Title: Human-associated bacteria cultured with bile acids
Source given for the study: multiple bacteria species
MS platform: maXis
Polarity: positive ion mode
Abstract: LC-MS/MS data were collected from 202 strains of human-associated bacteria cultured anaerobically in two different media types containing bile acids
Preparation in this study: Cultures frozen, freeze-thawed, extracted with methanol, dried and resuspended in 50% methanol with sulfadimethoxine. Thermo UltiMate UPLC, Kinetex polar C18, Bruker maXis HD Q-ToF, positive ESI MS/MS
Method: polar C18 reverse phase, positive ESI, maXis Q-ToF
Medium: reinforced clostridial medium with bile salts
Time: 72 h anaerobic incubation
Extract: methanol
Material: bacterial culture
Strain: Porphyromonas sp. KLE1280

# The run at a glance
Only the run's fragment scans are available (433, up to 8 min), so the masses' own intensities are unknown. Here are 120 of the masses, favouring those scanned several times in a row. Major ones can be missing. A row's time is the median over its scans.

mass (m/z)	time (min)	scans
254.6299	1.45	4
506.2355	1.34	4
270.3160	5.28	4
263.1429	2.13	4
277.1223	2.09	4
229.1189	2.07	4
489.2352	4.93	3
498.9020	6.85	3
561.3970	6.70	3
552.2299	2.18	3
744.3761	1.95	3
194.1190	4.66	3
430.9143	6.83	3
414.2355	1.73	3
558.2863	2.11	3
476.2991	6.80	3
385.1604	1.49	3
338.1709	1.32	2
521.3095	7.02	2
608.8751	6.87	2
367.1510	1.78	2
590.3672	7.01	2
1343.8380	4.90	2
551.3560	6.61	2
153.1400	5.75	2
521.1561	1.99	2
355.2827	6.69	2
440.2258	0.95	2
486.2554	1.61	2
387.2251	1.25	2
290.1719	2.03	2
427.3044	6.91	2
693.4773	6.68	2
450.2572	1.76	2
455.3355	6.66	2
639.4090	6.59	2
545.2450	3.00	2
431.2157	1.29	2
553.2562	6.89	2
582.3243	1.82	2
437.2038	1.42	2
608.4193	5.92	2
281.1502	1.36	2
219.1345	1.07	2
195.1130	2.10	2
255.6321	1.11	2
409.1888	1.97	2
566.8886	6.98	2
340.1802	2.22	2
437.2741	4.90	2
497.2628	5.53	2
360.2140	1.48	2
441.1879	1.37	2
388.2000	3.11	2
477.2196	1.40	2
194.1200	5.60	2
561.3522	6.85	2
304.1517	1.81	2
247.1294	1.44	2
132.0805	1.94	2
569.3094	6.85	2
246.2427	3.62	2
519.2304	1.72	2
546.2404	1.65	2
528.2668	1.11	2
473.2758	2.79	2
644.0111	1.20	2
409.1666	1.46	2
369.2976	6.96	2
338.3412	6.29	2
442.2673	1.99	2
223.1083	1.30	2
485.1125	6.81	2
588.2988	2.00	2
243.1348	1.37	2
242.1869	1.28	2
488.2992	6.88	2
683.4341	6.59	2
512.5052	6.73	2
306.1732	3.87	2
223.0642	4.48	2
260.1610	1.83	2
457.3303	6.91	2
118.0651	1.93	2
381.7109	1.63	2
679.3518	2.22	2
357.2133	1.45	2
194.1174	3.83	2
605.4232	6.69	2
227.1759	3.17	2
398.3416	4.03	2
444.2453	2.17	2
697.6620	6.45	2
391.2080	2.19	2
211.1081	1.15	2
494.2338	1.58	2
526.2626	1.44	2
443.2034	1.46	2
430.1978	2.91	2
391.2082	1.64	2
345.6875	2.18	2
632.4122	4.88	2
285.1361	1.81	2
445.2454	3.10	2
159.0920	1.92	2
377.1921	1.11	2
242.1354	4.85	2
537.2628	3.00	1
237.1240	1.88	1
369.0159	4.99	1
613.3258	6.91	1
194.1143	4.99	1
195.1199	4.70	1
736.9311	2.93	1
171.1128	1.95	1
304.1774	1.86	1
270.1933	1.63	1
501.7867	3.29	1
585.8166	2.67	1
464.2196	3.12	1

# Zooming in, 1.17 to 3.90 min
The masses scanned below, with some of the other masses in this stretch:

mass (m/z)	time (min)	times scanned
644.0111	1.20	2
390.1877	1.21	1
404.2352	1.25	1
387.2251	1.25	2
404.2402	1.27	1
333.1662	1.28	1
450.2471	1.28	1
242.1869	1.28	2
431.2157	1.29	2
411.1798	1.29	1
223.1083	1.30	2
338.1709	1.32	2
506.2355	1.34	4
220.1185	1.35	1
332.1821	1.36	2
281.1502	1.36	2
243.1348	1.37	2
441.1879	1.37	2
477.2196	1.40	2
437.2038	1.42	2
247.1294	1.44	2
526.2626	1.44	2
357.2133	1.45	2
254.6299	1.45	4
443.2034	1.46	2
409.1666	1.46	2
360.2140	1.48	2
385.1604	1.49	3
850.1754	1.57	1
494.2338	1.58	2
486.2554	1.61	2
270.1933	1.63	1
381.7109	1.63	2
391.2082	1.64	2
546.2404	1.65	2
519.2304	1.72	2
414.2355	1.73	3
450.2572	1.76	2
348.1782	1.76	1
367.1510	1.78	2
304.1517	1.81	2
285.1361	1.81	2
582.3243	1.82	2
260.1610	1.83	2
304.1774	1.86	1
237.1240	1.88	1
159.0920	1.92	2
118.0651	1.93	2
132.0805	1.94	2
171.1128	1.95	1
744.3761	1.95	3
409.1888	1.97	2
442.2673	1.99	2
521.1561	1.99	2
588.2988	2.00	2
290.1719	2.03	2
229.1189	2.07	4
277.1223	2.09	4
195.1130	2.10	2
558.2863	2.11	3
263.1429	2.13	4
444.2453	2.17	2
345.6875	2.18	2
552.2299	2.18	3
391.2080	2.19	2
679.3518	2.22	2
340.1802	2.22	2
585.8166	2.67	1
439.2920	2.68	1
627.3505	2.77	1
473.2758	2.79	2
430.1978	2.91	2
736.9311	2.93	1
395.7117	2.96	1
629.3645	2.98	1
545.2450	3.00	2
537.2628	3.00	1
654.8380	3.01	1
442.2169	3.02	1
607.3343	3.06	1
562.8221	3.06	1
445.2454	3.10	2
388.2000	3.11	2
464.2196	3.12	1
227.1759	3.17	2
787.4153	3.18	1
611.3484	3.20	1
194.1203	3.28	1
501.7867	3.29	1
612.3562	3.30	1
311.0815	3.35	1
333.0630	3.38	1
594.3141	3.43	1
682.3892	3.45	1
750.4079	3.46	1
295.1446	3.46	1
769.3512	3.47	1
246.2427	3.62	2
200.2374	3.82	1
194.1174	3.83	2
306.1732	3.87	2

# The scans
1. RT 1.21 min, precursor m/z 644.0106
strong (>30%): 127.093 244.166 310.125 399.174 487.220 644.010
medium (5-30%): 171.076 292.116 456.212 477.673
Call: Low-mass fragments fit 171.076 C7H11N2O3+.

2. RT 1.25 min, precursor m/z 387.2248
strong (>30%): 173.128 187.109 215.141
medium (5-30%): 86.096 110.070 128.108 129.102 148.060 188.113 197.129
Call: Ion formula probably C17H31N4O6+.

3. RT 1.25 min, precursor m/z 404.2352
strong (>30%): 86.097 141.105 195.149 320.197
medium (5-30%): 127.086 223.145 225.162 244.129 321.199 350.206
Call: Low-mass fragments fit 86.097 C5H12N+. Possible markers: 86.097 (leucine or isoleucine immonium).

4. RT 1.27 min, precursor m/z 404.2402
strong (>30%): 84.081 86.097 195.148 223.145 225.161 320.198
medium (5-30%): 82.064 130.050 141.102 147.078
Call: Low-mass fragments fit 130.050 C5H8NO3+, 86.097 C5H12N+, 84.081 C5H10N+. Possible markers: 86.097 (leucine or isoleucine immonium), 84.081 (lysine or pipecolate immonium).

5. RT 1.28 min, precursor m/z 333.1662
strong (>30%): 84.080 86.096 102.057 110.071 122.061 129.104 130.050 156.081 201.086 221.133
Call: Ion formula probably C14H25N2O7+. Another ion of the same compound would help confirm this.

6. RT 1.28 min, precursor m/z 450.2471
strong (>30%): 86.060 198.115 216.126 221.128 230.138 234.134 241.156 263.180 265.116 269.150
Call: Low-mass fragments fit 86.060 C4H8NO+.

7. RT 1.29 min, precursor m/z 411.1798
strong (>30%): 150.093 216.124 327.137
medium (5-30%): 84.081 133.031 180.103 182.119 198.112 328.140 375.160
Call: Ion C16H31N2O8S+, likely [M+H]+ of C16H30N2O8S; structure open. (p = 0.84).
Fragment ions: 84.081 = C5H10N+; 133.031 = C5H9O2S+; 198.112 = C10H16NO3+; 216.124 = C13H16N2O+•; 327.137 = C15H23N2O4S+; 375.160 = C16H27N2O6S+ loss of 2 H2O
Chance of each structure for C16H30N2O8S [M+H]+: 0.09 CSCCC(NC(=O)C(NCC(=O)C(O)C(O)C(O)CO)C(C)C)C(=O)O (in silico); 0.04 CSCCC(NC(=O)C(NCC1(O)OCC(O)C(O)C1O)C(C)C)C(=O)O (in silico); 0.87 other

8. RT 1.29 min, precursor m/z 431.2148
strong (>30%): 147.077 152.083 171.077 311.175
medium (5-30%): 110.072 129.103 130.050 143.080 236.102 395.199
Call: Low-mass fragments fit 130.050 C5H8NO3+.

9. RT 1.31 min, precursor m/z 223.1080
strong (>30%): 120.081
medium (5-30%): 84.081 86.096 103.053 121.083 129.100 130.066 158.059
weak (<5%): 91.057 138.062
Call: Ion C11H15N2O3+, likely [M+H]+ of C11H14N2O3; structure open. (p = 0.85). Likely class: Carboxylic acids and derivatives.
Fragment ions: 84.081 = C5H10N+; 86.096 = C5H12N+; 103.053 = C8H7+; 120.081 = C8H10N+; 130.066 = C9H8N+ loss of C2H7NO3; 158.059 = C10H8NO+
Chance of each structure for C11H14N2O3 [M+H]+: 0.08 2-acetamido-N-hydroxy-3-phenylpropanamide, CC(=O)NC(Cc1ccccc1)C(=O)NO; 0.04 Glycyl-phenylalanine, NCC(=O)NC(Cc1ccccc1)C(=O)O; 0.88 other

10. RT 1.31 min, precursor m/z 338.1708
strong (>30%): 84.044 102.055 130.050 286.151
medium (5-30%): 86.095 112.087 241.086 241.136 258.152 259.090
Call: Low-mass fragments fit 130.050 C5H8NO3+, 112.087 C5H10N3+, 102.055 C4H8NO2+, 84.044 C4H6NO+. Possible markers: 84.044 (glutamate or glutamine fragment). Ranked ion formulas (unconfirmed): C16H24N3O5+ 0.14.

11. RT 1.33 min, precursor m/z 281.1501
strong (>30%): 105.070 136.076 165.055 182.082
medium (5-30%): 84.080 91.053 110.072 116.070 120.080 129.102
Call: Ion formula probably C14H21N2O4+. (p = 0.58). Likely class: Carboxylic acids and derivatives.
Fragment ions: 105.070 = C8H9+; 116.070 = C5H10NO2+; 120.080 = C8H10N+; 129.102 = C6H13N2O+; 136.076 = C8H10NO+; 165.055 = C9H9O3+; 182.082 = C9H12NO3+ loss of C5H9NO
Chance of each structure for C14H20N2O4 [M+H]+: 0.21 2-(5-aminopentanoylamino)-3-(4-hydroxyphenyl)propanoic acid, NCCCCC(=O)NC(Cc1ccc(O)cc1)C(=O)O; 0.06 2-(3-aminopentanoylamino)-3-(4-hydroxyphenyl)propanoic acid, CCC(N)CC(=O)NC(Cc1ccc(O)cc1)C(=O)O; 0.05 2-(4-aminopentanoylamino)-3-(4-hydroxyphenyl)propanoic acid, CC(N)CCC(=O)NC(Cc1ccc(O)cc1)C(=O)O; 0.68 other

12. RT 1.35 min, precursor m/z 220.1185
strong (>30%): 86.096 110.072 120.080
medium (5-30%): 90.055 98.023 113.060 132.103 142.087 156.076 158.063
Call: Composition C9H18NO5+; not identified further. This scan alone may not settle the call. (p = 0.96).
Fragment ions: 86.096 = C5H12N+; 90.055 = C3H8NO2+; 113.060 = C6H9O2+; 120.080 = C8H10N+; 132.103 = C6H14NO2+ loss of C3H4O3

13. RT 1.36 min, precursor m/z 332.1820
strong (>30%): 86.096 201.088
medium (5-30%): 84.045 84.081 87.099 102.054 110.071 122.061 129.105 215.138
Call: Ion C14H26N3O6+, likely [M+H]+ of C14H25N3O6; structure open. (p = 0.76).
Fragment ions: 84.045 = C4H6NO+; 84.081 = C5H10N+; 86.096 = C5H12N+; 102.054 = C4H8NO2+; 110.071 = C5H8N3+; 122.061 = C7H8NO+; 215.138 = C10H19N2O3+
Chance of each structure for C14H25N3O6 [M+H]+: 0.21 Ile-Glu-Ala, CCC(C)C(N)C(=O)NC(CCC(=O)O)C(=O)NC(C)C(=O)O; 0.05 Glu-Ala-Leu, CC(C)CC(NC(=O)C(C)NC(=O)C(N)CCC(=O)O)C(=O)O; 0.04 Ala-Glu-Ile, CCC(C)C(NC(=O)C(CCC(=O)O)NC(=O)C(C)N)C(=O)O; 0.04 Glu-Ile-Ala, CCC(C)C(NC(=O)C(N)CCC(=O)O)C(=O)NC(C)C(=O)O; 0.66 other

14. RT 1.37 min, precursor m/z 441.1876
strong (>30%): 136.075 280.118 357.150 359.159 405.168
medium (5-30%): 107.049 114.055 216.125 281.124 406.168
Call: Ion formula probably C20H29N2O9+. (p = 0.53).
Fragment ions: 107.049 = C7H7O+; 114.055 = C5H8NO2+; 136.075 = C8H10NO+; 216.125 = C13H16N2O+•; 280.118 = C14H18NO5+; 359.159 = C19H23N2O5+
Chance of each structure for C20H28N2O9 [M+H]+: 0.08 O=C(CNC(Cc1ccc(O)cc1)C(=O)N1CCCC1C(=O)O)C(O)C(O)C(O)CO (in silico); 0.05 O=C(O)C1CCCN1C(=O)C(Cc1ccc(O)cc1)NCC1(O)OC(CO)C(O)C1O (in silico); 0.87 other

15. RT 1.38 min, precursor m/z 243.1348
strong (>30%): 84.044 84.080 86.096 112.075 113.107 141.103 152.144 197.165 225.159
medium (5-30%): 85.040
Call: Ion C11H19N2O4+, likely [M+H]+ of C11H18N2O4; structure open. (p = 0.88). Likely class: Carboxylic acids and derivatives.
Fragment ions: 84.044 = C4H6NO+; 84.080 = C5H10N+; 85.040 = C3H5N2O+; 86.096 = C5H12N+; 112.075 = C6H10NO+; 113.107 = C6H13N2+; 152.144 = C10H18N+ loss of CHNO4

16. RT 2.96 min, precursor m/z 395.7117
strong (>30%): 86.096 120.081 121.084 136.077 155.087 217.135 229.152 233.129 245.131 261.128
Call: Low-mass fragments fit 120.081 C8H10N+, 86.096 C5H12N+. Possible markers: 120.081 (phenylalanine immonium), 86.096 (leucine or isoleucine immonium).

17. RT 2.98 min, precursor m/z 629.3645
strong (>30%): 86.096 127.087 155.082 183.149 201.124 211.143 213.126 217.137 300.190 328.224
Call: Ion formula probably C32H49N6O7+. This scan alone may not settle the call. (p = 0.78).
Fragment ions: 86.096 = C5H12N+; 127.087 = C6H11N2O+; 155.082 = C7H11N2O2+; 183.149 = C10H19N2O+; 201.124 = C9H17N2O3+; 213.126 = C13H15N3+•; 328.224 = C16H30N3O4+
Chance of each structure for C32H48N6O7 [M+H]+: 0.15 CCC(C)C(NC(=O)C1CCCN1C(=O)C(Cc1ccccc1)NC(=O)C1CCCN1C(=O)CN)C(=O)NC(C(=O)O)C(C)C; 0.85 other

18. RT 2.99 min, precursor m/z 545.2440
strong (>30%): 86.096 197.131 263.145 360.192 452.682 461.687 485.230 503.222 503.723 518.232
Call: Losses from the precursor: HCN to 518.232. Low-mass fragments fit 86.096 C5H12N+. Possible markers: 86.096 (leucine or isoleucine immonium).

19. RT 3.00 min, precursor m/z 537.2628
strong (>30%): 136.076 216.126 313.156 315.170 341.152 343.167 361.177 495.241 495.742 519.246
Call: Low-mass fragments fit 136.076 C8H10NO+. Possible markers: 136.076 (tyrosine immonium).

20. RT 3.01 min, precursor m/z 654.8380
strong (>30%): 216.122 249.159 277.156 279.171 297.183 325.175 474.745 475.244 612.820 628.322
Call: No confident match or formula.

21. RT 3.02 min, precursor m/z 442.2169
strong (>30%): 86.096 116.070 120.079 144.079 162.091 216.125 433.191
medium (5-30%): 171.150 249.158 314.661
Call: Low-mass fragments fit 171.150 C9H19N2O+, 116.070 C5H10NO2+, 86.096 C5H12N+. Possible markers: 86.096 (leucine or isoleucine immonium).

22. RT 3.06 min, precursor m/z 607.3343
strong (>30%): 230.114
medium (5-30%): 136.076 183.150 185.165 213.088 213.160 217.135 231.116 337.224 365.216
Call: Low-mass fragments fit 136.076 C8H10NO+. Possible markers: 136.076 (tyrosine immonium).

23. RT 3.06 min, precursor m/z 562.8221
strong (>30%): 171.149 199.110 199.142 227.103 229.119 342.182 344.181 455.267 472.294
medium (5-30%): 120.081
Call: Low-mass fragments fit 120.081 C8H10N+. Possible markers: 120.081 (phenylalanine immonium).

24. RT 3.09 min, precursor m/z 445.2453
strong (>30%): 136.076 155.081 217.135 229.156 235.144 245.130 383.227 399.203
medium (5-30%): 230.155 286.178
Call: Losses from the precursor: C2H6O to 399.203.

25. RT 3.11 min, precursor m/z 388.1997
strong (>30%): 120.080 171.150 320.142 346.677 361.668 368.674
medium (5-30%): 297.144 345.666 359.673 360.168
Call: Losses from the precursor: C2H4 to 360.168. Low-mass fragments fit 171.150 C9H19N2O+, 120.080 C8H10N+. Possible markers: 120.080 (phenylalanine immonium).

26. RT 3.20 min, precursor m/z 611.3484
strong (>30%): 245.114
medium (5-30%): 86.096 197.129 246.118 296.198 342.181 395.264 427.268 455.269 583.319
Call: Losses from the precursor: C2H4 to 583.319. Low-mass fragments fit 86.096 C5H12N+.

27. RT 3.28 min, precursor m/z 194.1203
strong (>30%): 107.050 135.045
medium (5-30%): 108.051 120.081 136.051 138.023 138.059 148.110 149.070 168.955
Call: Low-mass fragments fit 107.050 C7H7O+.

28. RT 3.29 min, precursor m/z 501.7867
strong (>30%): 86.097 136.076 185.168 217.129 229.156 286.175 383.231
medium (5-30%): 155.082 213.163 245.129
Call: Low-mass fragments fit 136.076 C8H10NO+, 86.097 C5H12N+. Possible markers: 136.076 (tyrosine immonium), 86.097 (leucine or isoleucine immonium).

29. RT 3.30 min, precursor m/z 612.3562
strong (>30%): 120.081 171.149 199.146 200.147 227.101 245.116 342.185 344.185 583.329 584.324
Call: Losses from the precursor: C2H4 to 584.324. Low-mass fragments fit 120.081 C8H10N+. Possible markers: 120.081 (phenylalanine immonium).

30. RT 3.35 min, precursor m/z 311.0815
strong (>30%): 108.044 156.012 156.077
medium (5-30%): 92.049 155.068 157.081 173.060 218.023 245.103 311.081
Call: [M+H]+ of C12H14N4O4S, probably Sulfadimethoxine, COc1cc(NS(=O)(=O)c2ccc(N)cc2)nc(OC)n1. (p = 0.79).
Fragment ions: 92.049 = C6H6N+; 108.044 = C6H6NO+; 156.012 = C6H6NO2S+; 156.077 = C6H10N3O2+; 218.023 = C6H8N3O4S+ loss of C6H7N; 245.103 = C12H13N4O2+ loss of H2O2S; 311.081 = C12H15N4O4S+ (precursor)
Chance of each structure for C12H14N4O4S [M+H]+: 0.79 Sulfadimethoxine, COc1cc(NS(=O)(=O)c2ccc(N)cc2)nc(OC)n1; 0.09 sulphamoprine, COc1cc(OC)nc(NS(=O)(=O)c2ccc(N)cc2)n1; 0.05 Sulfadoxine, COc1ncnc(NS(=O)(=O)c2ccc(N)cc2)c1OC; 0.07 other

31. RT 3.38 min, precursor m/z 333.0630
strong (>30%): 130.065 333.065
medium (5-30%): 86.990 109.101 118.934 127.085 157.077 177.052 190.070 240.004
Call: Comes out with scan 30, and the two masses fit one molecule, C12H14N4O4S, as [M+H]+ there and [M+Na]+ here. Without that clue: Low-mass fragments fit 130.065 C9H8N+, 109.101 C8H13+. Possible markers: 130.065 (indole methylene).

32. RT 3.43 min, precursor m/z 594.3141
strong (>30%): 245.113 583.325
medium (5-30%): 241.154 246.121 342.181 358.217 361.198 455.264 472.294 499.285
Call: No annotation.

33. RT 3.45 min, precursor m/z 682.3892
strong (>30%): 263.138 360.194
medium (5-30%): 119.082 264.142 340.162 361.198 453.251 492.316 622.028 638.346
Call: Not annotated.

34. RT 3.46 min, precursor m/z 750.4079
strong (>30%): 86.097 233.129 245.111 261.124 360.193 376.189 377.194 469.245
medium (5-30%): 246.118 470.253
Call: Low-mass fragments fit 86.097 C5H12N+. Possible markers: 86.097 (leucine or isoleucine immonium).

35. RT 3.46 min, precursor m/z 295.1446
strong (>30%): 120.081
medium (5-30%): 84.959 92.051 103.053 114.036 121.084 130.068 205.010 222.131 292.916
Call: Ion formula probably C18H19N2O2+. (p = 0.66).
Fragment ions: 120.081 = C8H10N+

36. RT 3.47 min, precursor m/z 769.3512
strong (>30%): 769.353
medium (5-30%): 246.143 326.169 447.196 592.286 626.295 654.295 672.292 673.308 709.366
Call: Ion C39H50N6NaO9+, likely [M+Na]+ of C39H50N6O9; structure open. Another ion of the same compound would help confirm this. (p = 0.78).
Fragment ions: 246.143 = C8H21N3NaO4+; 654.295 = C36H40N5O7+; 769.353 = C39H50N6NaO9+ (precursor)

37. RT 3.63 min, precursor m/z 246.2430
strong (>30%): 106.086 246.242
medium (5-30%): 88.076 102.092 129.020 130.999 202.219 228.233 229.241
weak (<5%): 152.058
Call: Ion C14H32NO2+, likely [M+H]+ of C14H31NO2; structure open. (p = 0.81).
Fragment ions: 88.076 = C4H10NO+; 106.086 = C4H12NO2+; 228.233 = C14H30NO+ loss of H2O; 246.242 = C14H32NO2+ (precursor)
Chance of each structure: 0.39 2-[decyl(2-hydroxyethyl)amino]ethanol, CCCCCCCCCCN(CCO)CCO as [M+H]+; 0.17 Myristic acid, CCCCCCCCCCCCCC(=O)O as [M+NH4]+; 0.44 other

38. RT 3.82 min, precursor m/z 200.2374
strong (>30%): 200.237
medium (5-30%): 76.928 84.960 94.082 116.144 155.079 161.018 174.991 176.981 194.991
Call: Composition C13H30N+; not identified further.

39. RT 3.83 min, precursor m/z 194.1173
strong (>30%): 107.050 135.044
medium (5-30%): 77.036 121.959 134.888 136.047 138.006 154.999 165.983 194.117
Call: Composition C11H16NO2+; not identified further. This scan alone may not settle the call. (p = 0.98).
Fragment ions: 107.050 = C7H7O+ loss of C4H9NO; 135.044 = C8H7O2+ loss of C3H9N

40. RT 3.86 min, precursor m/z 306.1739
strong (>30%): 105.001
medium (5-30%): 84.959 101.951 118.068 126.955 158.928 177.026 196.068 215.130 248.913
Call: Ion formula probably C14H28NO4S+. This scan alone may not settle the call. Some main peaks are unassigned, so the spectrum may be mixed.

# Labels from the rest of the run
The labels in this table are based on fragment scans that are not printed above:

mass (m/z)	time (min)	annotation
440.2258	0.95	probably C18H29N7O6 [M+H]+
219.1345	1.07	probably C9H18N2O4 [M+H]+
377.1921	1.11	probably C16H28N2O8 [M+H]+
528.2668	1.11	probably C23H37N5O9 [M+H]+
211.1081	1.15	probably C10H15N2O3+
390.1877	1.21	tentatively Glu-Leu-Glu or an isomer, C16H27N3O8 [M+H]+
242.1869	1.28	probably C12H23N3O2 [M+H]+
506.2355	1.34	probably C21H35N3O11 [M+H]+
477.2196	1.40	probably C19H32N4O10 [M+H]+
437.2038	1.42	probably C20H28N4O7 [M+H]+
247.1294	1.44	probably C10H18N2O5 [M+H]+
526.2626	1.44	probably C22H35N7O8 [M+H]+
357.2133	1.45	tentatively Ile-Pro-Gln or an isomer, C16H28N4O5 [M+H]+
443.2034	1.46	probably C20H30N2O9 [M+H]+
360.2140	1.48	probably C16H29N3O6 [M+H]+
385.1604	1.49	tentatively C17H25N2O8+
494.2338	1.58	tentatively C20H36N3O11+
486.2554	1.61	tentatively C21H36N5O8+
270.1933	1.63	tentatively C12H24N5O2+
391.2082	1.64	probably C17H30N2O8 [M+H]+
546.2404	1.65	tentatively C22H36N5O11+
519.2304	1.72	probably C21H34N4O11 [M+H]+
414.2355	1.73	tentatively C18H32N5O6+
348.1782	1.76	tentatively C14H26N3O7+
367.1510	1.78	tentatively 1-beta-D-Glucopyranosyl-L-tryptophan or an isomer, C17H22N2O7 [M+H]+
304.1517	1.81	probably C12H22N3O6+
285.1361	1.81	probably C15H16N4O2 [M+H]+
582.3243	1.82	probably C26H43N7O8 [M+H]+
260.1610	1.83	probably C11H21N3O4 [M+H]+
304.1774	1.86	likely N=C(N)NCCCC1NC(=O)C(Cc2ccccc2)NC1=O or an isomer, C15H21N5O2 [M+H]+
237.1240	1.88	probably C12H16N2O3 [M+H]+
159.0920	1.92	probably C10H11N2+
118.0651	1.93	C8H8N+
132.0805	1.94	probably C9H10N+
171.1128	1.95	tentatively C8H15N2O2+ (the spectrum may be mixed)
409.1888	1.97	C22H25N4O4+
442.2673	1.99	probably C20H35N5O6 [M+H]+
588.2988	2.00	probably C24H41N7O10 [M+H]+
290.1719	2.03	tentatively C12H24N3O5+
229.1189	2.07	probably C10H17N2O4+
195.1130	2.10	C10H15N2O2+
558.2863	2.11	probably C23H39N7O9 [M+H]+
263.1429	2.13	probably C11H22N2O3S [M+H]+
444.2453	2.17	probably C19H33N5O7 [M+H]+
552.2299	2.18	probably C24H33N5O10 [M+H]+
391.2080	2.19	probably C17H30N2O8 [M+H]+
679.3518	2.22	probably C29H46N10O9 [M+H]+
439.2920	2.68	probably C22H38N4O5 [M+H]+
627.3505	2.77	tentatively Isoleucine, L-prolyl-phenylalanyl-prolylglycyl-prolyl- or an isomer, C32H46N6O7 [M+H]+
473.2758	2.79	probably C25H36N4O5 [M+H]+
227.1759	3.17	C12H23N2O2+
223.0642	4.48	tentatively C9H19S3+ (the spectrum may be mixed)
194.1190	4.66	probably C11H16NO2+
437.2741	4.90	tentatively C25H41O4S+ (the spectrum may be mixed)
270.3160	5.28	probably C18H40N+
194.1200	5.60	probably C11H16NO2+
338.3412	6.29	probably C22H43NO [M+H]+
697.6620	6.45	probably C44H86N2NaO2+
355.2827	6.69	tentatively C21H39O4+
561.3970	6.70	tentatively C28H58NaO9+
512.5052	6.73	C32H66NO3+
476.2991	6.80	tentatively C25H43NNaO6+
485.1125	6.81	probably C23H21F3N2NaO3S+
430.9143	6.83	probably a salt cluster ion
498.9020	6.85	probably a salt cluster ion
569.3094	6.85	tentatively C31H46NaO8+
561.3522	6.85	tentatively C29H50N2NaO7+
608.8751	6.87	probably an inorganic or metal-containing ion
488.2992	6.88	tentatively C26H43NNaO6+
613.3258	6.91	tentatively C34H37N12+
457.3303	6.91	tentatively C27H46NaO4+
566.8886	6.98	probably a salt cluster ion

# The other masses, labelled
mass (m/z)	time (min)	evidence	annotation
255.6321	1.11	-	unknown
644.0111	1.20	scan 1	unknown
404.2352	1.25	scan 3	unknown
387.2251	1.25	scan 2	tentatively C17H31N4O6+
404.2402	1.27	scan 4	unknown
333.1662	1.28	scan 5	tentatively C14H25N2O7+
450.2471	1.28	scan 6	unknown
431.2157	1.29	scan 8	unknown
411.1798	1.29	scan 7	probably C16H30N2O8S [M+H]+
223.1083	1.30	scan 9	probably C11H14N2O3 [M+H]+
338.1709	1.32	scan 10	unknown
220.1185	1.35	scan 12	probably C9H18NO5+
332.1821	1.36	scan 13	probably C14H25N3O6 [M+H]+
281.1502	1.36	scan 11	tentatively C14H21N2O4+
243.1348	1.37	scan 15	probably C11H18N2O4 [M+H]+
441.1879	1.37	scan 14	tentatively C20H29N2O9+
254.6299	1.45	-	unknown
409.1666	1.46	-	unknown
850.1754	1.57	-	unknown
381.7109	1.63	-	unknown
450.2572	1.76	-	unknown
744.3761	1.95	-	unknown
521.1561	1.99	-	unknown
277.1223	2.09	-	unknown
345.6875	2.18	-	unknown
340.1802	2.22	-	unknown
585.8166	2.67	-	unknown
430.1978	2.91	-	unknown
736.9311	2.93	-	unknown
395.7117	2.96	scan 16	unknown
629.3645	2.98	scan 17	tentatively C32H49N6O7+
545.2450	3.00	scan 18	unknown
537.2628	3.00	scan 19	unknown
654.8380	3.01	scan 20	unknown
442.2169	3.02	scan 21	unknown
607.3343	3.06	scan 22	unknown
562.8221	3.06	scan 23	unknown
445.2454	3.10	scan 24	unknown
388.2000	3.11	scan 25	unknown
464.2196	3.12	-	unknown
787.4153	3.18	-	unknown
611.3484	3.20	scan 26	unknown
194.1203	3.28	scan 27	unknown
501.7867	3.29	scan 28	unknown
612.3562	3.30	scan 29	unknown
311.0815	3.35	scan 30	likely Sulfadimethoxine, C12H14N4O4S [M+H]+, often an added standard
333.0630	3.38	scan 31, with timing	probably [M+Na]+ of the molecule that gives 311.0815 (likely Sulfadimethoxine), often an added standard
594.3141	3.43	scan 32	unknown
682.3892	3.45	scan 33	unknown
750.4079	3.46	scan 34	unknown
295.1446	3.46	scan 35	tentatively C18H19N2O2+
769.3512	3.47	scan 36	probably C39H50N6O9 [M+Na]+
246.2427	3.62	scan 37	probably C14H31NO2 [M+H]+
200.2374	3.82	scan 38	probably C13H30N+
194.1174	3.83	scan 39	probably C11H16NO2+
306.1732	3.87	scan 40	tentatively C14H28NO4S+ (the spectrum may be mixed)
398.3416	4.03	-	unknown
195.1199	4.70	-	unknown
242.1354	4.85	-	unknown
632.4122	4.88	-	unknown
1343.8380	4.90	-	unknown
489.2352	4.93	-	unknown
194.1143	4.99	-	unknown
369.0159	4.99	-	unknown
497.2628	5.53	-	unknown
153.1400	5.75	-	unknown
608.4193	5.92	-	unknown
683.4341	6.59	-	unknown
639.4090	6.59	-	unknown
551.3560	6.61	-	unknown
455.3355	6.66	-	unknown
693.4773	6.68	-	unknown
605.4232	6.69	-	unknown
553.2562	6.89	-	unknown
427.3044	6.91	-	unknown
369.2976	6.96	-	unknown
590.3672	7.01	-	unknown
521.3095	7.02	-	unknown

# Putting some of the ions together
- At 3.35 min, 2 masses probably come from one molecule, likely Sulfadimethoxine (C12H14N4O4S), often an added standard: 311.0815 [M+H]+ and 333.0630 [M+Na]+.